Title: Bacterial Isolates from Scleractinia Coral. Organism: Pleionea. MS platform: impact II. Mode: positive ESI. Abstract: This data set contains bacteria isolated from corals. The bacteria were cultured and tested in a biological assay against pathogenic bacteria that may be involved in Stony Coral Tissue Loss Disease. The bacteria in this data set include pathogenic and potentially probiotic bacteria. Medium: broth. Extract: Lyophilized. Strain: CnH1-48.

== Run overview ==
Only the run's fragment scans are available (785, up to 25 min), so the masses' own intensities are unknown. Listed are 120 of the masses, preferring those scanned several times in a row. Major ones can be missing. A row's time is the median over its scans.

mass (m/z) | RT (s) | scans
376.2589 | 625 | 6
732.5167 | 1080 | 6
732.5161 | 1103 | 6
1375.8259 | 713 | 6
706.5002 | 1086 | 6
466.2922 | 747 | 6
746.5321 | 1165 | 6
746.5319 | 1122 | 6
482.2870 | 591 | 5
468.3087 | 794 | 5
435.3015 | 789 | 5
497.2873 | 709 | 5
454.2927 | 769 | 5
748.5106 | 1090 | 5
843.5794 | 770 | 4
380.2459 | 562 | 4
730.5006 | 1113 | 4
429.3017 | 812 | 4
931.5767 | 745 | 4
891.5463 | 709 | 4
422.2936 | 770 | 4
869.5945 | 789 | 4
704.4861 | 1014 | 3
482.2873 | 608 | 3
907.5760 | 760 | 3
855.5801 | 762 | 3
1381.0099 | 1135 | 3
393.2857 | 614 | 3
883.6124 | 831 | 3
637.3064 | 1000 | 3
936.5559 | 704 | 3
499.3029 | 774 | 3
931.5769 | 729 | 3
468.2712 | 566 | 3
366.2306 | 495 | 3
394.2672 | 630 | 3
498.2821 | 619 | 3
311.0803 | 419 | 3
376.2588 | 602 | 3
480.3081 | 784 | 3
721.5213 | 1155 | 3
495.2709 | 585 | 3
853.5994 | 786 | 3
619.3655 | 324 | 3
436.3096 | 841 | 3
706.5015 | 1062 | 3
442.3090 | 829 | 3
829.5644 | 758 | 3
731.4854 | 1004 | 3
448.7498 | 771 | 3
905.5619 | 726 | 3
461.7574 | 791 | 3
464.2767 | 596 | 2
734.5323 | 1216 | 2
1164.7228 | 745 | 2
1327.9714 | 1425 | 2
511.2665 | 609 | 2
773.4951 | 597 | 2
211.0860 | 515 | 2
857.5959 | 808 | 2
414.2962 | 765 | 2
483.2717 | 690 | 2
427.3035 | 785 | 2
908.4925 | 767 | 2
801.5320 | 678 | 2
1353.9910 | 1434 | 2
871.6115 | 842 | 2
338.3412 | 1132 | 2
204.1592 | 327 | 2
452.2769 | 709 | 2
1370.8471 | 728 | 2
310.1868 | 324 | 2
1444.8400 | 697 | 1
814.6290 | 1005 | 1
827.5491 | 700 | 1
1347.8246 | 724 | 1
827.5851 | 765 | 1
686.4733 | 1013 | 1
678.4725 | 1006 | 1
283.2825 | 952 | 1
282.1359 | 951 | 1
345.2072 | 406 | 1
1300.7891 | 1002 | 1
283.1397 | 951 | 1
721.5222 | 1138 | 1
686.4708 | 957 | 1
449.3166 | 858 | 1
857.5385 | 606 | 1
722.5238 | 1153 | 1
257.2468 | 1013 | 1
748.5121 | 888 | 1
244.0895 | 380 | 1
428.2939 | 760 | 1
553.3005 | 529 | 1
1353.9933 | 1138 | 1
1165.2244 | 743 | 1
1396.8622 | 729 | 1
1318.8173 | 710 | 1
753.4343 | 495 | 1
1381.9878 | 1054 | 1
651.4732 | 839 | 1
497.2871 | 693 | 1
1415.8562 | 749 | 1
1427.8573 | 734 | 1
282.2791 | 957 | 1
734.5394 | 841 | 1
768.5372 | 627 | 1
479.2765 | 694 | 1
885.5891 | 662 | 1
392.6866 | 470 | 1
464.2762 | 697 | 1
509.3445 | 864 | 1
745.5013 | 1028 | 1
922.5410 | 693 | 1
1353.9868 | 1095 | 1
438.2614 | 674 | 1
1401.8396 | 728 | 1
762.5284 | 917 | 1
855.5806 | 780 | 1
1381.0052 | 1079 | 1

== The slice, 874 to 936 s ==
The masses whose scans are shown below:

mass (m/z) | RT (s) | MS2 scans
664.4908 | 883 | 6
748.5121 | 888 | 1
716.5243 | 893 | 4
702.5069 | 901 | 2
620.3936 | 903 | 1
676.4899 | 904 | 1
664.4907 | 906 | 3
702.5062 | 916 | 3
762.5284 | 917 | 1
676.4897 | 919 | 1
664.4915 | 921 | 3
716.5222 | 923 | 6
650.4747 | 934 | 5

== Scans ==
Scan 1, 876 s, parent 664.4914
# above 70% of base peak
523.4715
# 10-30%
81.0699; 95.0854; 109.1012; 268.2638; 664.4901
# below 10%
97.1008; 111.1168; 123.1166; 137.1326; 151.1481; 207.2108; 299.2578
phosphatidylethanolamine; PE 30:0; C35H70NO8P; [M+H]+.

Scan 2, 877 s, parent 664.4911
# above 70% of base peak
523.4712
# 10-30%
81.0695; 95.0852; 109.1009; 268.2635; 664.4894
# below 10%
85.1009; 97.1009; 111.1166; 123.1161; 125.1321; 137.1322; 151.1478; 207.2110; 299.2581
phosphatidylethanolamine; PE 30:0; C35H70NO8P; [M+H]+.

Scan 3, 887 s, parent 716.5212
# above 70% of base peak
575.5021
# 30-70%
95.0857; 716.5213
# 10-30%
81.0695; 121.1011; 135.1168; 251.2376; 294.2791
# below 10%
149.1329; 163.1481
Assigned product ions: 575.5021 C37H67O4+, 294.2791 C19H36NO+, 135.1168 C10H15+, 121.1011 C9H13+, 95.0857 C7H11+, 81.0695 C6H9+. [M+H]+ of PE 34:2, C39H74NO8P (rule-based lipid annotation). Sum composition; the individual chains are not resolved.

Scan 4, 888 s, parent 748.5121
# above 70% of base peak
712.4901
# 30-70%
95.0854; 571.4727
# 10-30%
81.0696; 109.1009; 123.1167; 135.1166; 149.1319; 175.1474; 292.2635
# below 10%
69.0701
Ranked ion formulas (unconfirmed): C39H75NO10P+ 0.78. The first would be C39H74NO10P as [M+H]+. If C39H75NO10P+: fragment formulas: 712.4901 C39H71NO8P+, 571.4727 C37H63O4+, 95.0854 C7H11+. Precursor loses 2 H2O to 712.4901.

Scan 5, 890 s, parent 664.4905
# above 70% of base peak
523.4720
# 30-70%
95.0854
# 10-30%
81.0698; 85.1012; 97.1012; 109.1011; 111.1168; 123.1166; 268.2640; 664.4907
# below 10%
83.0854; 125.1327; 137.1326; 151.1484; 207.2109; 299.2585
Assigned ions: 523.4720 C33H63O4+, 95.0854 C7H11+. Lipid: PE 30:0 (C35H70NO8P, [M+H]+). Sum composition; the individual chains are not resolved.

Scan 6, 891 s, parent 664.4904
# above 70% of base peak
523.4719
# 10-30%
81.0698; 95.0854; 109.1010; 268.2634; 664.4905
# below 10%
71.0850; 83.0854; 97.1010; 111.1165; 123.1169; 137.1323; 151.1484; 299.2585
Assigned ions: 523.4719 C33H63O4+, 95.0854 C7H11+. Fragments are those of a phosphatidylethanolamine. Mass fits PE 30:0, C35H70NO8P, as [M+H]+.

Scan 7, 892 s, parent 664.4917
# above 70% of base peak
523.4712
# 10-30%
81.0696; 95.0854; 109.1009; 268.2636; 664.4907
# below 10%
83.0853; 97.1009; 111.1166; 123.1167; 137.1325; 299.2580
Lipid: PE 30:0 (C35H70NO8P, [M+H]+). Only the total of carbons and double bonds is known.

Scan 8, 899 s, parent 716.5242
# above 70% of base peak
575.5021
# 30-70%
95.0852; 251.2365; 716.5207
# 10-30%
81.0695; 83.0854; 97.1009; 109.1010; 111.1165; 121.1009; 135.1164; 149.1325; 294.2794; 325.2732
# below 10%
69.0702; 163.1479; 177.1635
Assigned ions: 575.5021 C37H67O4+, 95.0852 C7H11+. Fragments are those of a phosphatidylethanolamine. Mass fits PE 34:2, C39H74NO8P, as [M+H]+. Only the total of carbons and double bonds is known.

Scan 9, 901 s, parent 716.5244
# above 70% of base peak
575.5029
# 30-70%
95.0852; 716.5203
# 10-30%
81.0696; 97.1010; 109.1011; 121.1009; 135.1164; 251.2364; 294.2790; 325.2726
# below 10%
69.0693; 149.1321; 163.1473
Level 3: PE 34:2 | C39H74NO8P | [M+H]+.

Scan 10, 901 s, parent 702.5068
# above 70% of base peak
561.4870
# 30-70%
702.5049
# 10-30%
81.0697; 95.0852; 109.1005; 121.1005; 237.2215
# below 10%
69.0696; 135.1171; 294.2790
Fragment formulas: 561.4870 C36H65O4+, 95.0852 C7H11+. Level 3: PE 33:2 | C38H72NO8P | [M+H]+.

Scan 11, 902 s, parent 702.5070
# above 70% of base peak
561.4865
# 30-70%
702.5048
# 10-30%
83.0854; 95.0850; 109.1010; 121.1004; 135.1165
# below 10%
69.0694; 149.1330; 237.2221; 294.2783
Assigned ions: 561.4865 C36H65O4+, 121.1004 C9H13+, 95.0850 C7H11+. PE 33:2, C38H72NO8P, [M+H]+; phosphatidylethanolamine by its class-specific fragments. Sum composition; the individual chains are not resolved.

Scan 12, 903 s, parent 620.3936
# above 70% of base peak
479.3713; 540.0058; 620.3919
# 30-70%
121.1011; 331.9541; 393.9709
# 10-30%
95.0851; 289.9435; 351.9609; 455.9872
Composition C31H59NO9P+; not identified further.

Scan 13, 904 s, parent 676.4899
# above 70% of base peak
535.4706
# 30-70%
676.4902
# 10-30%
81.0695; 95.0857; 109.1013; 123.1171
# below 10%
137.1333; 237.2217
PE 31:1, C36H70NO8P, [M+H]+; phosphatidylethanolamine by its class-specific fragments. Sum composition; the individual chains are not resolved.

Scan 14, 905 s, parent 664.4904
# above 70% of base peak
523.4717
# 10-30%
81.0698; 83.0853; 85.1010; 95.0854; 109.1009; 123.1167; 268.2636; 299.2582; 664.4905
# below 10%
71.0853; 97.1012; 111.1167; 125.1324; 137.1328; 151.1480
Lipid: PE 30:0 (C35H70NO8P, [M+H]+). Sum composition; the individual chains are not resolved.

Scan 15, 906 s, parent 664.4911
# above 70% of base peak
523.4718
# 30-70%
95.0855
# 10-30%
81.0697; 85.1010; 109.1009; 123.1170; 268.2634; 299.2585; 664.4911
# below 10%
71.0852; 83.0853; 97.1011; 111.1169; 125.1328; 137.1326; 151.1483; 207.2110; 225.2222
Assigned product ions: 523.4718 C33H63O4+, 268.2634 C17H34NO+, 109.1009 C8H13+, 95.0855 C7H11+. Lipid: PE 30:0 (C35H70NO8P, [M+H]+).

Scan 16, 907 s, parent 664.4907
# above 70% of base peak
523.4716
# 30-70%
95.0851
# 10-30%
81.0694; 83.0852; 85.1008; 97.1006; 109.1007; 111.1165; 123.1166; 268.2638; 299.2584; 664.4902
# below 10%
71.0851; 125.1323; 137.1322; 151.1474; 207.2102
Fragments: 523.4716 C33H63O4+, 95.0851 C7H11+. PE 30:0, C35H70NO8P, [M+H]+; phosphatidylethanolamine by its class-specific fragments. Only the total of carbons and double bonds is known.

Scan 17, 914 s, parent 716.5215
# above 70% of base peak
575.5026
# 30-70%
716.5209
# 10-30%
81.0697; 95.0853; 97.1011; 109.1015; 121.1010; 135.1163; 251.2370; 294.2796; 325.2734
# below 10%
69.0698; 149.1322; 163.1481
Assigned product ions: 575.5026 C37H67O4+, 251.2370 C17H31O+, 121.1010 C9H13+, 97.1011 C7H13+, 95.0853 C7H11+, 81.0697 C6H9+. Fragments are those of a phosphatidylethanolamine. Mass fits PE 34:2, C39H74NO8P, as [M+H]+. Only the total of carbons and double bonds is known.

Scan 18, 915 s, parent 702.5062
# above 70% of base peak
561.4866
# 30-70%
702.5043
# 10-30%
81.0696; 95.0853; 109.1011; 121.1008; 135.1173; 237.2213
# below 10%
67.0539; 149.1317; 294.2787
Level 3: PE 33:2 | C38H72NO8P | [M+H]+.

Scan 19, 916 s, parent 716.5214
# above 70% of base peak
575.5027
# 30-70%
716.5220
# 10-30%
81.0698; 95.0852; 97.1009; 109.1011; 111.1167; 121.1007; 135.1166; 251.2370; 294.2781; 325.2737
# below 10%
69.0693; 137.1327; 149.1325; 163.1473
PE 34:2, C39H74NO8P, [M+H]+; phosphatidylethanolamine by its class-specific fragments.

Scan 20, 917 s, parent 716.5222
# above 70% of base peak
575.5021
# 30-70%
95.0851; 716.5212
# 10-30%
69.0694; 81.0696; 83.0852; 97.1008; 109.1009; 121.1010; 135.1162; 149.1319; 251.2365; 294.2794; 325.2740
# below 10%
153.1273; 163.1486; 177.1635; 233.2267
Fragments are those of a phosphatidylethanolamine. Mass fits PE 34:2, C39H74NO8P, as [M+H]+. Sum composition; the individual chains are not resolved.

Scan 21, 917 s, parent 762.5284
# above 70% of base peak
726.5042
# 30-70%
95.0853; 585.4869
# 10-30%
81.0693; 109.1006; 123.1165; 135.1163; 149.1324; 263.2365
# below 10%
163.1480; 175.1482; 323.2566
Precursor loses 2 H2O to 726.5042. By mass alone: 135.1163 C10H15+, 123.1165 C9H15+, 109.1006 C8H13+, 95.0853 C7H11+, 81.0693 C6H9+.

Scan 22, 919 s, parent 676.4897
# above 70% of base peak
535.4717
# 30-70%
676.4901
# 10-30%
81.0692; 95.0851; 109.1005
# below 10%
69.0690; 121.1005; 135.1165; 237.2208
Fragments are those of a phosphatidylethanolamine. Mass fits PE 31:1, C36H70NO8P, as [M+H]+. Sum composition; the individual chains are not resolved.

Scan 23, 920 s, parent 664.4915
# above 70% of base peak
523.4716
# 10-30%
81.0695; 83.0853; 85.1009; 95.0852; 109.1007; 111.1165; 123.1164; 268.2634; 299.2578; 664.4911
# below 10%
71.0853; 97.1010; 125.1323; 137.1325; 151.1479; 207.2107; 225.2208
Fragments: 523.4716 C33H63O4+, 268.2634 C17H34NO+, 109.1007 C8H13+, 95.0852 C7H11+. phosphatidylethanolamine; PE 30:0; C35H70NO8P; [M+H]+. Sum composition; the individual chains are not resolved.

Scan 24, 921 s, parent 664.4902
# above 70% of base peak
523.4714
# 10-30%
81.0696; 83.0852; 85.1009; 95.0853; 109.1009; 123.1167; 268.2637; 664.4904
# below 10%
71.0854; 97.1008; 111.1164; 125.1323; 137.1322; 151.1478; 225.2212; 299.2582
Fragments: 523.4714 C33H63O4+, 109.1009 C8H13+, 95.0853 C7H11+. Fragments are those of a phosphatidylethanolamine. Mass fits PE 30:0, C35H70NO8P, as [M+H]+.

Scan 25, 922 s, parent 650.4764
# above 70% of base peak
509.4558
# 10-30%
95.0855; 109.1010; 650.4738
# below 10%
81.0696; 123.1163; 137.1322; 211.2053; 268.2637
Fragments are those of a phosphatidylethanolamine. Mass fits PE 29:0, C34H68NO8P, as [M+H]+. Sum composition; the individual chains are not resolved.

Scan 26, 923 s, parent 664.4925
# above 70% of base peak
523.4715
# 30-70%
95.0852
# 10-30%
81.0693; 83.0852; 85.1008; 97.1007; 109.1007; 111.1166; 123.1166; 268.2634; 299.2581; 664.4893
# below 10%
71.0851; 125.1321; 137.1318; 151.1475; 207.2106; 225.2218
Fragment formulas: 523.4715 C33H63O4+, 268.2634 C17H34NO+, 109.1007 C8H13+, 95.0852 C7H11+, 85.1008 C6H13+, 81.0693 C6H9+. Fragments are those of a phosphatidylethanolamine. Mass fits PE 30:0, C35H70NO8P, as [M+H]+. Sum composition; the individual chains are not resolved.

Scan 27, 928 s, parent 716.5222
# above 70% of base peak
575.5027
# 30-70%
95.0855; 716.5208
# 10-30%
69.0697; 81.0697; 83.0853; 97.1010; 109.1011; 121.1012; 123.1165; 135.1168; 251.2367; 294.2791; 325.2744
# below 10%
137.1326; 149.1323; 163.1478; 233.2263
Level 3: PE 34:2 | C39H74NO8P | [M+H]+. Sum composition; the individual chains are not resolved.

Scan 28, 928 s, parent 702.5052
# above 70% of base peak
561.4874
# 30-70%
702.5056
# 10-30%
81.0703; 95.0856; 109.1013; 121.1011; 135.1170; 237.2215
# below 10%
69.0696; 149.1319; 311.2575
Peaks explained: 561.4874 C36H65O4+, 135.1170 C10H15+, 121.1011 C9H13+, 109.1013 C8H13+, 95.0856 C7H11+, 81.0703 C6H9+. Fragments are those of a phosphatidylethanolamine. Mass fits PE 33:2, C38H72NO8P, as [M+H]+. Only the total of carbons and double bonds is known.

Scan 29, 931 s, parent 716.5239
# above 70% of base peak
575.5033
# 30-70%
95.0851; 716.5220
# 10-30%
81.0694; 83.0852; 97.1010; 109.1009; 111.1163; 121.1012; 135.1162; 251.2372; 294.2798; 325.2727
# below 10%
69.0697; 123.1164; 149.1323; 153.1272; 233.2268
phosphatidylethanolamine; PE 34:2; C39H74NO8P; [M+H]+.

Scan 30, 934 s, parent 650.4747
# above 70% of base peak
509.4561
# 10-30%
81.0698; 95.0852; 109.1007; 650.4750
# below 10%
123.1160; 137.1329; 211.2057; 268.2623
Fragments are those of a phosphatidylethanolamine. Mass fits PE 29:0, C34H68NO8P, as [M+H]+.

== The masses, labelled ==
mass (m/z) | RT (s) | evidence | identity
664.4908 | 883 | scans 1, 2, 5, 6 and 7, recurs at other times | PE 30:0, C35H70NO8P [M+H]+ (perhaps background, or a peak's tail)
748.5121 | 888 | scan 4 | not assigned
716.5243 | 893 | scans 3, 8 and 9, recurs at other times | PE 34:2, C39H74NO8P [M+H]+ (perhaps background, or a peak's tail)
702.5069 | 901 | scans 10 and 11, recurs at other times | PE 33:2, C38H72NO8P [M+H]+ (perhaps background, or a peak's tail)
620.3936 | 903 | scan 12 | probably C31H59NO9P+
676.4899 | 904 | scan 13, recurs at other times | PE 31:1, C36H70NO8P [M+H]+ (perhaps background, or a peak's tail)
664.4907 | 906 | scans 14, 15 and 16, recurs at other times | PE 30:0, C35H70NO8P [M+H]+ (perhaps background, or a peak's tail)
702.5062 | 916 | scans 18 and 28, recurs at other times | PE 33:2, C38H72NO8P [M+H]+ (perhaps background, or a peak's tail)
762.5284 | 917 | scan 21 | not assigned
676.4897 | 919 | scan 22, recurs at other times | PE 31:1, C36H70NO8P [M+H]+ (perhaps background, or a peak's tail)
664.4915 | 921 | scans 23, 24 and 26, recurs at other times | PE 30:0, C35H70NO8P [M+H]+ (perhaps background, or a peak's tail)
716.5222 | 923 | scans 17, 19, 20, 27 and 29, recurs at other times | PE 34:2, C39H74NO8P [M+H]+ (perhaps background, or a peak's tail)
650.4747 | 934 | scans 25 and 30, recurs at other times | PE 29:0, C34H68NO8P [M+H]+ (perhaps background, or a peak's tail)